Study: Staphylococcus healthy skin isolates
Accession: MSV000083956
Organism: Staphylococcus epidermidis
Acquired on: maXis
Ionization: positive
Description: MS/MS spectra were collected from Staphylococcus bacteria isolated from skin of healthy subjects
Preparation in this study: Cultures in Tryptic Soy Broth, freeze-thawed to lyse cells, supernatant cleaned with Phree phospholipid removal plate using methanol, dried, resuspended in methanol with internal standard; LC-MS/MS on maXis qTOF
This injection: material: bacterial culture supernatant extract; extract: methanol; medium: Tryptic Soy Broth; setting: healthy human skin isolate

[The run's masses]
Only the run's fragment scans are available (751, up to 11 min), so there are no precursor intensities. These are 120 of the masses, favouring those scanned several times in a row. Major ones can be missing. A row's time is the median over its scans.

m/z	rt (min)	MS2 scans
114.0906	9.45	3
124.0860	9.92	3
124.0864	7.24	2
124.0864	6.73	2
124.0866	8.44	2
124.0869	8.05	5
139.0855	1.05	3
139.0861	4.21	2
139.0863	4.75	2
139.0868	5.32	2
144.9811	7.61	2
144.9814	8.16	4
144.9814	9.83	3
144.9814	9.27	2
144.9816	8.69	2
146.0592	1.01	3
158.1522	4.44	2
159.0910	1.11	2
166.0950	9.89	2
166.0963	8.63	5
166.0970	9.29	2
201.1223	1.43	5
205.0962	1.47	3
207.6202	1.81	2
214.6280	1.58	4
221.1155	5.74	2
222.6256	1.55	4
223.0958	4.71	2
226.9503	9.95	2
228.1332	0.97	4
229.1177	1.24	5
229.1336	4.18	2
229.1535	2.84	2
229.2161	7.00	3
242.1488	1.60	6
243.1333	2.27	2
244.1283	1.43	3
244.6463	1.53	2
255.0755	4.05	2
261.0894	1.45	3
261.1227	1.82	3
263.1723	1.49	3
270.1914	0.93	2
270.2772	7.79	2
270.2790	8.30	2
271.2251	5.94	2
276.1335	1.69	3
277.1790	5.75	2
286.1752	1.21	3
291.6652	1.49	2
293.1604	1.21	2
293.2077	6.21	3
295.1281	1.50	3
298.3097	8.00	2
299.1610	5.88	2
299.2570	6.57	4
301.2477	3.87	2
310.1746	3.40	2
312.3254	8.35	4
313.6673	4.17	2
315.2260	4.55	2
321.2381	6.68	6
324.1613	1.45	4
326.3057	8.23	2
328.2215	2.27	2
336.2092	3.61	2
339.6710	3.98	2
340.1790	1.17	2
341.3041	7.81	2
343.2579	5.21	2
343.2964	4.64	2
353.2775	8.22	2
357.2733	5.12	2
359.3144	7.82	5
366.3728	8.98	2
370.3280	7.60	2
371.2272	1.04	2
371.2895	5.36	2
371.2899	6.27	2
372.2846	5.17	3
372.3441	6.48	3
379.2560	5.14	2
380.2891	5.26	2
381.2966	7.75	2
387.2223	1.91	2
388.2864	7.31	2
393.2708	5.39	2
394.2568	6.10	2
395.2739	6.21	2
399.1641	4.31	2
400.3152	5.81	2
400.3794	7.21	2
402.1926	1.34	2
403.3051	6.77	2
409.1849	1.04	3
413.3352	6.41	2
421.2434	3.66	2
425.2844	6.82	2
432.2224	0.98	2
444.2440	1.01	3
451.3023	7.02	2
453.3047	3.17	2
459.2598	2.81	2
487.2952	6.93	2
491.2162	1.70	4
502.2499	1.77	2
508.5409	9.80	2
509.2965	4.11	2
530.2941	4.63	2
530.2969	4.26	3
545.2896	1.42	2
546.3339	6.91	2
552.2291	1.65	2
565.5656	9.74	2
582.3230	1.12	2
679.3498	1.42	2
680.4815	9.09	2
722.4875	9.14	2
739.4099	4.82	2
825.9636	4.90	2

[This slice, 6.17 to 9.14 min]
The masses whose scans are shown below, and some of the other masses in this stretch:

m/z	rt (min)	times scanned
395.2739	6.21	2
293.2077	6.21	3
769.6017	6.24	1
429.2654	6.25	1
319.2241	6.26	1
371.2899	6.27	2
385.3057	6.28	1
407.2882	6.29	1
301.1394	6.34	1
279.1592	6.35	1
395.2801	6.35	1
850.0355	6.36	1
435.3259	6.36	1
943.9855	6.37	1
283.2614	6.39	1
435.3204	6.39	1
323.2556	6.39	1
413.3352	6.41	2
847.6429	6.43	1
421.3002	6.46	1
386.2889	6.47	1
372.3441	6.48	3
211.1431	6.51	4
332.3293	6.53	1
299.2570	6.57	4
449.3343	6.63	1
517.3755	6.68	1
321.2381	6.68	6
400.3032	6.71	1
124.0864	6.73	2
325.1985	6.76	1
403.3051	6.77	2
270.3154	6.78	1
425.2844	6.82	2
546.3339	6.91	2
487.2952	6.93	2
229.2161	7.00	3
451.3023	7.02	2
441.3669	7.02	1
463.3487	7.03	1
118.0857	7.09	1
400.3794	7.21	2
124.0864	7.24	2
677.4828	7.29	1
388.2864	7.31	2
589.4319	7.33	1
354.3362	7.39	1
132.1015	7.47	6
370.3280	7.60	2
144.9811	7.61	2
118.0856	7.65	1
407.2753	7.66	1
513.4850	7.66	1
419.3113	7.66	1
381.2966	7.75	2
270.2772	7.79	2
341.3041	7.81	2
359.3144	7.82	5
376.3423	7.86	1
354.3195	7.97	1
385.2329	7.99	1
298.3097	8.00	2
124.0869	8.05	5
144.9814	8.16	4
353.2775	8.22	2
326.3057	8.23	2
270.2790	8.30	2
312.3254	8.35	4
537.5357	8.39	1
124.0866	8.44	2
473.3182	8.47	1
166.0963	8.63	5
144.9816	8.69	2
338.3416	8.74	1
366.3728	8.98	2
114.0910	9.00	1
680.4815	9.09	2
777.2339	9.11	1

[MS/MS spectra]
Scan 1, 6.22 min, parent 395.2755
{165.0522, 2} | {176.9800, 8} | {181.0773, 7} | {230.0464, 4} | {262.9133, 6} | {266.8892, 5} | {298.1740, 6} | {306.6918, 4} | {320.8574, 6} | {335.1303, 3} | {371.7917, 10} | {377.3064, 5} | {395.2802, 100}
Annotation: Tentative composition C21H40NaO5+. This ion alone may not settle the call.

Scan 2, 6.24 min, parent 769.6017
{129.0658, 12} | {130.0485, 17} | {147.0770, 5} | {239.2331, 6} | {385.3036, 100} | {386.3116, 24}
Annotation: C42H81N4O8+; most likely C21H40N2O4 as [2M+H]+. No structure assigned. This ion alone may not settle the call. Confidence 0.75.
Fragment ions: 129.0658 C5H9N2O2+; 147.0770 C5H11N2O3+; 385.3036 C21H41N2O4+

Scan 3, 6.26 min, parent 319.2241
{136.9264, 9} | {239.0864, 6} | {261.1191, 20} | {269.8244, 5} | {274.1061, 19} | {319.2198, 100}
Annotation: The ion is C18H32NaO3+. This ion alone may not settle the call.

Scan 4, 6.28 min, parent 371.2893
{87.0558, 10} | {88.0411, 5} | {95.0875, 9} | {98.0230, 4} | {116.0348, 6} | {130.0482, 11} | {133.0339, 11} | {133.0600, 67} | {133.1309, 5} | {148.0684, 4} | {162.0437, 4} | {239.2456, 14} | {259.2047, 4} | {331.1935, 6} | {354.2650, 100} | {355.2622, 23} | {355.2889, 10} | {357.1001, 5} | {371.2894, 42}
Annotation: The ion is C20H39N2O4+. Confidence 0.92.
Fragment ions: 87.0558 C3H7N2O+; 98.0230 C4H4NO2+; 116.0348 C4H6NO3+; 130.0482 C5H8NO3+; 133.0600 C4H9N2O3+; 239.2456 C15H31N2+; 259.2047 C18H27O+; 354.2650 C20H36NO4+ (NH3 lost); 355.2622 C19H35N2O4+ (CH4 lost); 371.2894 C20H39N2O4+ precursor

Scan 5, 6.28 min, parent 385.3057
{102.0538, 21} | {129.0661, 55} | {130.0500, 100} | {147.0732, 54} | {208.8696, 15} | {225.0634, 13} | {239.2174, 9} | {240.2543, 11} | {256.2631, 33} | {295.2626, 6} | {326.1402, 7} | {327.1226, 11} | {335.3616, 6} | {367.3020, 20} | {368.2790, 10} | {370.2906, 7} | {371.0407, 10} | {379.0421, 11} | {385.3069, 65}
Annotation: Appears at about the same time as scan 2, and the two masses fit one molecule, C21H40N2O4, as [2M+H]+ there and [M+H]+ here. Likely Gln-C16:0, CCCCCCCCCCCCCCCC(=O)NC(CCC(N)=O)C(=O)O or a close isomer (C21H40N2O4, [M+H]+). Confidence 0.77. Class: Carboxylic acids and derivatives.
Candidates for C21H40N2O4 [M+H]+, with the chance of each: Gln-C16:0, CCCCCCCCCCCCCCCC(=O)NC(CCC(N)=O)C(=O)O (0.36); 2-amino-5-(hexadecanoylamino)-5-oxopentanoic acid, CCCCCCCCCCCCCCCC(=O)NC(=O)CCC(N)C(=O)O (0.08); 5-amino-4-(hexadecanoylamino)-5-oxopentanoic acid, CCCCCCCCCCCCCCCC(=O)NC(CCC(=O)O)C(N)=O (0.05); other (0.51)
Fragment ions: 102.0538 C4H8NO2+; 129.0661 C5H9N2O2+; 130.0500 C5H8NO3+; 256.2631 C16H34NO+; 295.2626 C19H35O2+ (C2H6N2O2 lost); 368.2790 C21H38NO4+ (NH3 lost); 385.3069 C21H41N2O4+ precursor

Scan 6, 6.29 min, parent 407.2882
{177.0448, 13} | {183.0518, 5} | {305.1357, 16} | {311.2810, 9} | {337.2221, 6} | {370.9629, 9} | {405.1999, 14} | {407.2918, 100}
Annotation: Appears at about the same time as scan 5, and together they fit one molecule, C21H40N2O4, as [M+H]+ there and [M+Na]+ here. The ion is then C21H40N2NaO4+.

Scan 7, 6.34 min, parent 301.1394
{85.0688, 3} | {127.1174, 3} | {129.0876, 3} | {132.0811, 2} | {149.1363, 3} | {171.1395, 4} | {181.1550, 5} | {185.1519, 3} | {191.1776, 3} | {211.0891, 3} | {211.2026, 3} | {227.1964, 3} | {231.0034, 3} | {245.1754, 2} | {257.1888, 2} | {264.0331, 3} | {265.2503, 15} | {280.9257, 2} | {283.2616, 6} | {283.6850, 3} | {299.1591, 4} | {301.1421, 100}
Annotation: Tentative composition C16H22NaO4+. A better scan would help confirm this.

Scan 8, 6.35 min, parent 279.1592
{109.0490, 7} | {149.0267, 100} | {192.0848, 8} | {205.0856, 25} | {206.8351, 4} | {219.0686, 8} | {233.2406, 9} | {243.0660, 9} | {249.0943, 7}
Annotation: Tentatively Dibutyl phthalate, CCCCOC(=O)c1ccccc1C(=O)OCCCC or a related isomer (C16H22O4, [M+H]+). Much of the strong signal is not assigned to this ion.

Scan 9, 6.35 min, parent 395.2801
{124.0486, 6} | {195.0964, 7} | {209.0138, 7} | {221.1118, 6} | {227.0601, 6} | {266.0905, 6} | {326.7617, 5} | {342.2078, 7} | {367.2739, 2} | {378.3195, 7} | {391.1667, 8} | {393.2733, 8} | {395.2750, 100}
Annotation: Tentative composition C21H40NaO5+. This ion alone may not settle the call.

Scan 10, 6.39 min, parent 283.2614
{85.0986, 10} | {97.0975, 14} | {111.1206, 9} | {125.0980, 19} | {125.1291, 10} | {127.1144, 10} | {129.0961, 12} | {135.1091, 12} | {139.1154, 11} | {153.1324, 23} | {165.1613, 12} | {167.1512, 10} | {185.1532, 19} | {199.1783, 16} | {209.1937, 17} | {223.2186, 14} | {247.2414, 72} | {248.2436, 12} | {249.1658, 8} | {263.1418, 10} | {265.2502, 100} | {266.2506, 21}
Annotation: The ion is C18H35O2+. Much of the strong signal is not assigned to this ion.

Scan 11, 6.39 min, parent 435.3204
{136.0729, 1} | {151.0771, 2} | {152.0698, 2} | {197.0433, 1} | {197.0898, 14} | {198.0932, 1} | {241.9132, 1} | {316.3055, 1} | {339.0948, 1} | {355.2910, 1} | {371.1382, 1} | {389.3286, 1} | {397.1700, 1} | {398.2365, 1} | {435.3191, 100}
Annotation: C23H44N2NaO4+; most likely C23H44N2O4 as [M+Na]+. No structure assigned. This ion alone may not settle the call. Confidence 0.89.
Fragment ions: 136.0729 C6H11NNaO+; 435.3191 C23H44N2NaO4+ precursor

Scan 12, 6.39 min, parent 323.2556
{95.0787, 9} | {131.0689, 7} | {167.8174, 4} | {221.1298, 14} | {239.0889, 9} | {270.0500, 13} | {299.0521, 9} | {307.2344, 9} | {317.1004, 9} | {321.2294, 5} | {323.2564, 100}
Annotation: Tentative composition C20H35O3+. A better scan would help confirm this.

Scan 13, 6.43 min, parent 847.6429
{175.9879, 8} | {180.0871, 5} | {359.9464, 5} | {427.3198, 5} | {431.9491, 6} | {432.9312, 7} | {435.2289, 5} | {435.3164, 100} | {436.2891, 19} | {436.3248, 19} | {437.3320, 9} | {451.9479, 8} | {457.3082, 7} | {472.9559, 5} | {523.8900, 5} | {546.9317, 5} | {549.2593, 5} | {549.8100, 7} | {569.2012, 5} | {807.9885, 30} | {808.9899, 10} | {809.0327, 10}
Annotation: C46H88N4NaO8+; most likely C23H44N2O4 as [2M+Na]+. No structure assigned. Confidence 0.92. Class: Carboxylic acids and derivatives. This ion alone may not settle the call.
Fragment ions: 180.0871 C6H14NO5+

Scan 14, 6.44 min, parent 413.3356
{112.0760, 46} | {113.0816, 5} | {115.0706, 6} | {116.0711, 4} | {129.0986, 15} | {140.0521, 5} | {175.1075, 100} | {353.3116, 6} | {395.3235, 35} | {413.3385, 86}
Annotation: Appears at about the same time as scan 11, and the two masses fit one molecule, C23H44N2O4, as [M+Na]+ there and [M+H]+ here. So this ion is probably C23H45N2O4+.
Candidates for C23H44N2O4 [M+H]+, with the chance of each: CCCCCCCCCCCCCCCC(=O)NC(CCCNC(C)=O)C(=O)O (in silico) (0.18); CCCCCCCCCCCCCCCC(=O)NCCCC(NC(C)=O)C(=O)O (0.12); other (0.70)
Fragment ions: 112.0760 C6H10NO+; 116.0711 C5H10NO2+; 175.1075 C7H15N2O3+; 353.3116 C21H41N2O2+ (C2H4O2 lost); 395.3235 C23H43N2O3+ (H2O lost); 413.3385 C23H45N2O4+ precursor

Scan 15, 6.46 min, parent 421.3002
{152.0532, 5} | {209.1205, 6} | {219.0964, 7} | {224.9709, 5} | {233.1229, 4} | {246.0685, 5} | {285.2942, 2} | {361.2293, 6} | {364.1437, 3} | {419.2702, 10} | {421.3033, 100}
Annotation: The ion is C22H42N2NaO4+. This ion alone may not settle the call.

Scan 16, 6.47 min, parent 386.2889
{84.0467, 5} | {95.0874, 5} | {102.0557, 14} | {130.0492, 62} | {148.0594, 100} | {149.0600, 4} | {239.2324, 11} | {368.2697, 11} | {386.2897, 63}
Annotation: Likely N-Palmitoyl glutamic acid, CCCCCCCCCCCCCCCC(=O)NC(CCC(=O)O)C(=O)O or a close isomer (C21H39NO5, [M+H]+). Confidence 0.88.
Fragment ions: 102.0557 C4H8NO2+; 130.0492 C5H8NO3+; 148.0594 C5H10NO4+; 386.2897 C21H40NO5+ precursor

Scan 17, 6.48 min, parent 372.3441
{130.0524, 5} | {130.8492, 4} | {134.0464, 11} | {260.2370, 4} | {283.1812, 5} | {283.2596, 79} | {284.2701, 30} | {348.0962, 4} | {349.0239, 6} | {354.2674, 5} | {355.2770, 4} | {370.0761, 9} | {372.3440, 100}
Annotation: Candidate ion formulas, none certain: C22H46NO3+, score 0.26.

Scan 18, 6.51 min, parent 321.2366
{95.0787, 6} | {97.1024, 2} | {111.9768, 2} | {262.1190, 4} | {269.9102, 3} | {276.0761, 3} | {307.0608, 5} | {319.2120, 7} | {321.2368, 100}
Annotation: The ion is C18H34NaO3+. This ion alone may not settle the call.

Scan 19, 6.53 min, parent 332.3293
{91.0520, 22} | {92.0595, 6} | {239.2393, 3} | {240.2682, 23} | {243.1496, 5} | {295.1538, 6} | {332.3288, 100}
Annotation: The ion is C23H42N+. A better scan would help confirm this.

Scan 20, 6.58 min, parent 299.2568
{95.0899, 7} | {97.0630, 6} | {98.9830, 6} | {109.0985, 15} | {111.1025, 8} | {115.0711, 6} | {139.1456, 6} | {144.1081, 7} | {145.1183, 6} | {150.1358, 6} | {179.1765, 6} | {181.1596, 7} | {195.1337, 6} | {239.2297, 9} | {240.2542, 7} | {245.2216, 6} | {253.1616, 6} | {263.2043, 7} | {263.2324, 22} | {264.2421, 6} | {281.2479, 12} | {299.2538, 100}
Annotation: Tentative composition C18H35O3+.

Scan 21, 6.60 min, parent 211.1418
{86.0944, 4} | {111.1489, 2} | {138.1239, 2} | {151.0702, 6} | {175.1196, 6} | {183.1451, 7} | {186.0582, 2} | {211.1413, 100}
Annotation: The ion is C11H19N2O2+. A better scan would help confirm this.

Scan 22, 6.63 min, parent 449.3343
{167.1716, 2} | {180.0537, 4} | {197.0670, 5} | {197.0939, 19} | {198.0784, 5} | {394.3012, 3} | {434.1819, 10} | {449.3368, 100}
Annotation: C24H46N2NaO4+; most likely C24H46N2O4 as [M+Na]+. No structure assigned. Confidence 0.91. Class: Carboxylic acids and derivatives. This ion alone may not settle the call.

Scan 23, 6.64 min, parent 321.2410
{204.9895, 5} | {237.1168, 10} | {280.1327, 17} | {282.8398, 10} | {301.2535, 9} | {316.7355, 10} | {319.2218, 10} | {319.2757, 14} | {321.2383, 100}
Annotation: Tentative composition C18H34NaO3+. This ion alone may not settle the call.

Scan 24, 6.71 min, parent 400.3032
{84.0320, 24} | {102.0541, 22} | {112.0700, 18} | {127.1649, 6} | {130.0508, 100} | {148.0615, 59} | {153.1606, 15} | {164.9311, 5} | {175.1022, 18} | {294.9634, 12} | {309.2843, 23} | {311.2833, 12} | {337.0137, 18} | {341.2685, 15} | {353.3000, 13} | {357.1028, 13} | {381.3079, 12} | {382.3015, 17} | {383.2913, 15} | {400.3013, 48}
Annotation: C22H42NO5+; most likely C22H41NO5 as [M+H]+. No structure assigned. Confidence 0.88.
Fragment ions: 102.0541 C4H8NO2+; 130.0508 C5H8NO3+; 148.0615 C5H10NO4+; 341.2685 C20H37O4+ (C2H5NO lost); 400.3013 C22H42NO5+ precursor

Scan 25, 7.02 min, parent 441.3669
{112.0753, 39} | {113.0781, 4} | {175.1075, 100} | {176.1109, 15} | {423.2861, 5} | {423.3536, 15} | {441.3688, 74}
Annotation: Tentatively 6-(dodecanoylamino)-2-(heptanoylamino)hexanoic acid, CCCCCCCCCCCC(=O)NCCCCC(NC(=O)CCCCCC)C(=O)O or a related isomer (C25H48N2O4, [M+H]+). Confidence 0.52.
Fragment ions: 112.0753 C6H10NO+; 175.1075 C7H15N2O3+; 423.3536 C25H47N2O3+ (H2O lost); 441.3688 C25H49N2O4+ precursor

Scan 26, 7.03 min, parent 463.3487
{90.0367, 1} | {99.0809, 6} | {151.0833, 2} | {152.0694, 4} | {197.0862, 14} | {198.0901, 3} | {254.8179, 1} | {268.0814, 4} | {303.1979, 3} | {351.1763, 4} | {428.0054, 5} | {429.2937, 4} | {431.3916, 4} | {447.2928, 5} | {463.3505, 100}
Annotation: Appears at about the same time as scan 25, and together they fit one molecule, C25H48N2O4, as [M+H]+ there and [M+Na]+ here. That would make the ion C25H48N2NaO4+.

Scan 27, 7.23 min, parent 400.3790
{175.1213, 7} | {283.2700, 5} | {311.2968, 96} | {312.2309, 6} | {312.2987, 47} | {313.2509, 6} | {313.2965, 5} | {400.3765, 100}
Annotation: The ion is C24H50NO3+. Confidence 0.99.
Candidates for C24H50NO3 [M]+, with the chance of each: 2-hydroxyethyl-dimethyl-(2-octadecanoyloxyethyl)azanium, CCCCCCCCCCCCCCCCCC(=O)OCC[N+](C)(C)CCO (0.46); other (0.54)
Fragment ions: 311.2968 C20H39O2+ (C4H11NO lost); 400.3765 C24H50NO3+ precursor

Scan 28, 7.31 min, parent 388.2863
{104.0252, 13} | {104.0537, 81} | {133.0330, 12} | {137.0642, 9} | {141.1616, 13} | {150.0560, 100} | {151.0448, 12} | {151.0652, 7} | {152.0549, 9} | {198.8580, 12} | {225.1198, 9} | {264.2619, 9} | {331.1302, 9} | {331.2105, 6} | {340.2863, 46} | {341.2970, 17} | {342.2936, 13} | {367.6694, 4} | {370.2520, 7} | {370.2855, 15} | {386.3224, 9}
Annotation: Neutral losses: CH4S to 340.2863. Candidate ion formulas, none certain: C21H42NO3S+, score 0.27. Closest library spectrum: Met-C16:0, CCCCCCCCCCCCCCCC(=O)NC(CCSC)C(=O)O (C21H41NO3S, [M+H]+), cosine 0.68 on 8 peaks; too weak to name it.

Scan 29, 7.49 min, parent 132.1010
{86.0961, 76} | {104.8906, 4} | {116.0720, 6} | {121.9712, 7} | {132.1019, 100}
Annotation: C6H14NO2+; most likely C6H13NO2 as [M+H]+. No structure assigned. Confidence 0.91. Class: Carboxylic acids and derivatives.
Fragment ions: 86.0961 C5H12N+ (CH2O2 lost); 116.0720 C5H10NO2+ (CH4 lost); 132.1019 C6H14NO2+ precursor

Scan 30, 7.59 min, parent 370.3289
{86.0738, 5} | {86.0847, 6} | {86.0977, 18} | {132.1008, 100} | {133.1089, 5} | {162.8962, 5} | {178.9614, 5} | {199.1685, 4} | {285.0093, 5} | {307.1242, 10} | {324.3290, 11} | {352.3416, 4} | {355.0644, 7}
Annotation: C22H44NO3+; most likely C22H43NO3 as [M+H]+. No structure assigned. Confidence 0.94. Class: Carboxylic acids and derivatives.
Candidates for C22H43NO3 [M+H]+, with the chance of each: Leu-C16:0, CCCCCCCCCCCCCCCC(=O)NC(CC(C)C)C(=O)O (0.38); N-Palmitoyl isoleucine, CCCCCCCCCCCCCCCC(=O)NC(C(=O)O)C(C)CC (0.15); other (0.47)
Fragment ions: 86.0977 C5H12N+; 132.1008 C6H14NO2+; 199.1685 C12H23O2+; 324.3290 C21H42NO+ (CH2O2 lost)

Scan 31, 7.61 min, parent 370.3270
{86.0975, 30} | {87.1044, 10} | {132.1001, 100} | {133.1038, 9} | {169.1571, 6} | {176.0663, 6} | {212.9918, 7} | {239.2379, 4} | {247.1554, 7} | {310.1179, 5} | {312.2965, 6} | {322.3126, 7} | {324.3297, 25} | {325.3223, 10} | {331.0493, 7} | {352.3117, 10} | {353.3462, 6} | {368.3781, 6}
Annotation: Tentative composition C22H44NO3+. Confidence 0.61.
Fragment ions: 86.0975 C5H12N+; 132.1001 C6H14NO2+; 169.1571 C11H21O+; 239.2379 C16H31O+; 322.3126 C21H40NO+ (CH4O2 lost)

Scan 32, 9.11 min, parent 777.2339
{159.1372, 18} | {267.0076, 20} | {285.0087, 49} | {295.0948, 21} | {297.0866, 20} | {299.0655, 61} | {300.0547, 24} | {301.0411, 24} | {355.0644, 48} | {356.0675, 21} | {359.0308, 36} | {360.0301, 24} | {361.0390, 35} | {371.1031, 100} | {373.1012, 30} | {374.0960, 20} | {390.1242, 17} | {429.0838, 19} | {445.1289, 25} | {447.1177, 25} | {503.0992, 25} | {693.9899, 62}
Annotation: Not annotated.

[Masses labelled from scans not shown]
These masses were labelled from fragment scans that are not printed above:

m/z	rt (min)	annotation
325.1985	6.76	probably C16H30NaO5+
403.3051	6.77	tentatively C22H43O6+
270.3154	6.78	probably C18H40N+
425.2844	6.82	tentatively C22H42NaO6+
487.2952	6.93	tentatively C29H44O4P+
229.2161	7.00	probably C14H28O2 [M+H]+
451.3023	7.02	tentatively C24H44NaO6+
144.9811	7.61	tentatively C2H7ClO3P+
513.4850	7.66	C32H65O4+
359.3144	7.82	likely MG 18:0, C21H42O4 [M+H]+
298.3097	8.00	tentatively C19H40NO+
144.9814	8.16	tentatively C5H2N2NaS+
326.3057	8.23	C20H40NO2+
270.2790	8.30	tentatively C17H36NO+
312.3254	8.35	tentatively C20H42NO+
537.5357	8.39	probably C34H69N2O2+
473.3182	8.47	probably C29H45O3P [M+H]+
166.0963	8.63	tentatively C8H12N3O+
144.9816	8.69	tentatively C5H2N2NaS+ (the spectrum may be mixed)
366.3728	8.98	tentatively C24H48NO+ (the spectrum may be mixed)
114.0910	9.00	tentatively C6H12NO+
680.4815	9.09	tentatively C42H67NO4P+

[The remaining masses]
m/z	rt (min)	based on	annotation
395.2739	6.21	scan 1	tentatively C21H40NaO5+
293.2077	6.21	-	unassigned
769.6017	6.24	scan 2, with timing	probably [2M+H]+ of the molecule that gives 385.3057 (likely Gln-C16:0 or an isomer)
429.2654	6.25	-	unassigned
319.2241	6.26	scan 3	probably C18H32NaO3+
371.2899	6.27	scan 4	C20H39N2O4+
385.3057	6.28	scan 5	likely Gln-C16:0 or an isomer, C21H40N2O4 [M+H]+
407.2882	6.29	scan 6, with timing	probably [M+Na]+ of the molecule that gives 385.3057 (likely Gln-C16:0 or an isomer)
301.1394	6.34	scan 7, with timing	probably [M+Na]+ of the molecule that gives 279.1592 (tentatively Dibutyl phthalate or an isomer), usually a lab contaminant
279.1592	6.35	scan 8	tentatively Dibutyl phthalate or an isomer, C16H22O4 [M+H]+ (the spectrum may be mixed), usually a lab contaminant
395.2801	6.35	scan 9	tentatively C21H40NaO5+
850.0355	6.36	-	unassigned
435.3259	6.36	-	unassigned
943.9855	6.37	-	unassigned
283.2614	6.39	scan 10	probably C18H35O2+ (the spectrum may be mixed)
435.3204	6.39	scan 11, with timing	probably [M+Na]+ of the molecule that gives 413.3352 (C23H44N2O4)
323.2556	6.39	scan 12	tentatively C20H35O3+
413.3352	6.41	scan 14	probably C23H44N2O4 [M+H]+
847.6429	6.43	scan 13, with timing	probably [2M+Na]+ of the molecule that gives 413.3352 (C23H44N2O4)
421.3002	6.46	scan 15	probably C22H42N2NaO4+
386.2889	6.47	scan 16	likely N-Palmitoyl glutamic acid or an isomer, C21H39NO5 [M+H]+
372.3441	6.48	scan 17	unassigned
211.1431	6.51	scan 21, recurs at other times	probably C11H19N2O2+ (perhaps background, or a peak's tail)
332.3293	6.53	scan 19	probably C23H42N+
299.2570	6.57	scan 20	tentatively C18H35O3+
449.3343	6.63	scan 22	probably C24H46N2O4 [M+Na]+
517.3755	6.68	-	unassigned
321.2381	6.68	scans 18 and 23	probably C18H34NaO3+
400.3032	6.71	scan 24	probably C22H41NO5 [M+H]+
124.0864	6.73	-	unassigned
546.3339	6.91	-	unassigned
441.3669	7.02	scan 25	tentatively 6-(dodecanoylamino)-2-(heptanoylamino)hexanoic acid or an isomer, C25H48N2O4 [M+H]+
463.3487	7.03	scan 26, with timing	probably [M+Na]+ of the molecule that gives 441.3669 (C25H48N2O4)
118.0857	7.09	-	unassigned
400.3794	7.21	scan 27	C24H50NO3+
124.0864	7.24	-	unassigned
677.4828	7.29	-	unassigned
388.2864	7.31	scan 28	unassigned
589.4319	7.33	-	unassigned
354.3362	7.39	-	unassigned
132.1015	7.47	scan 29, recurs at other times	probably C6H13NO2 [M+H]+ (perhaps background, or a peak's tail)
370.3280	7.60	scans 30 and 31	probably C22H43NO3 [M+H]+
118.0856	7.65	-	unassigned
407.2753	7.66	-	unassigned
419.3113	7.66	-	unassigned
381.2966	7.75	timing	probably [M+Na]+ of the molecule that gives 359.3144 (likely MG 18:0)
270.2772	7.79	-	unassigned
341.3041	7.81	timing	probably [M+H-H2O]+ of the molecule that gives 359.3144 (likely MG 18:0)
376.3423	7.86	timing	probably [M+NH4]+ of the molecule that gives 359.3144 (likely MG 18:0)
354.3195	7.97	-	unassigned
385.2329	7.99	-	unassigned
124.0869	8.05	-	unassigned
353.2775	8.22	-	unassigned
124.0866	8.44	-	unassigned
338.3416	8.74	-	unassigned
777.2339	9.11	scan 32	unassigned

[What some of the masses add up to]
- At 6.28 min, 3 masses probably come from one molecule, likely Gln-C16:0 or an isomer (C21H40N2O4): 385.3057 [M+H]+, 407.2882 [M+Na]+ and 769.6017 [2M+H]+.
- At 6.35 min, 2 masses probably come from one molecule, tentatively Dibutyl phthalate or an isomer (C16H22O4), usually a lab contaminant: 279.1592 [M+H]+ and 301.1394 [M+Na]+.
- At 6.41 min, 3 masses probably come from one molecule, C23H44N2O4: 413.3352 [M+H]+, 435.3204 [M+Na]+ and 847.6429 [2M+Na]+.
- At 7.02 min, 2 masses probably come from one molecule, tentatively 6-(dodecanoylamino)-2-(heptanoylamino)hexanoic acid or an isomer (C25H48N2O4): 441.3669 [M+H]+ and 463.3487 [M+Na]+.
- At 7.82 min, 4 masses probably come from one molecule, likely MG 18:0 (C21H42O4): 359.3144 [M+H]+, 381.2966 [M+Na]+, 376.3423 [M+NH4]+ and 341.3041 [M+H-H2O]+.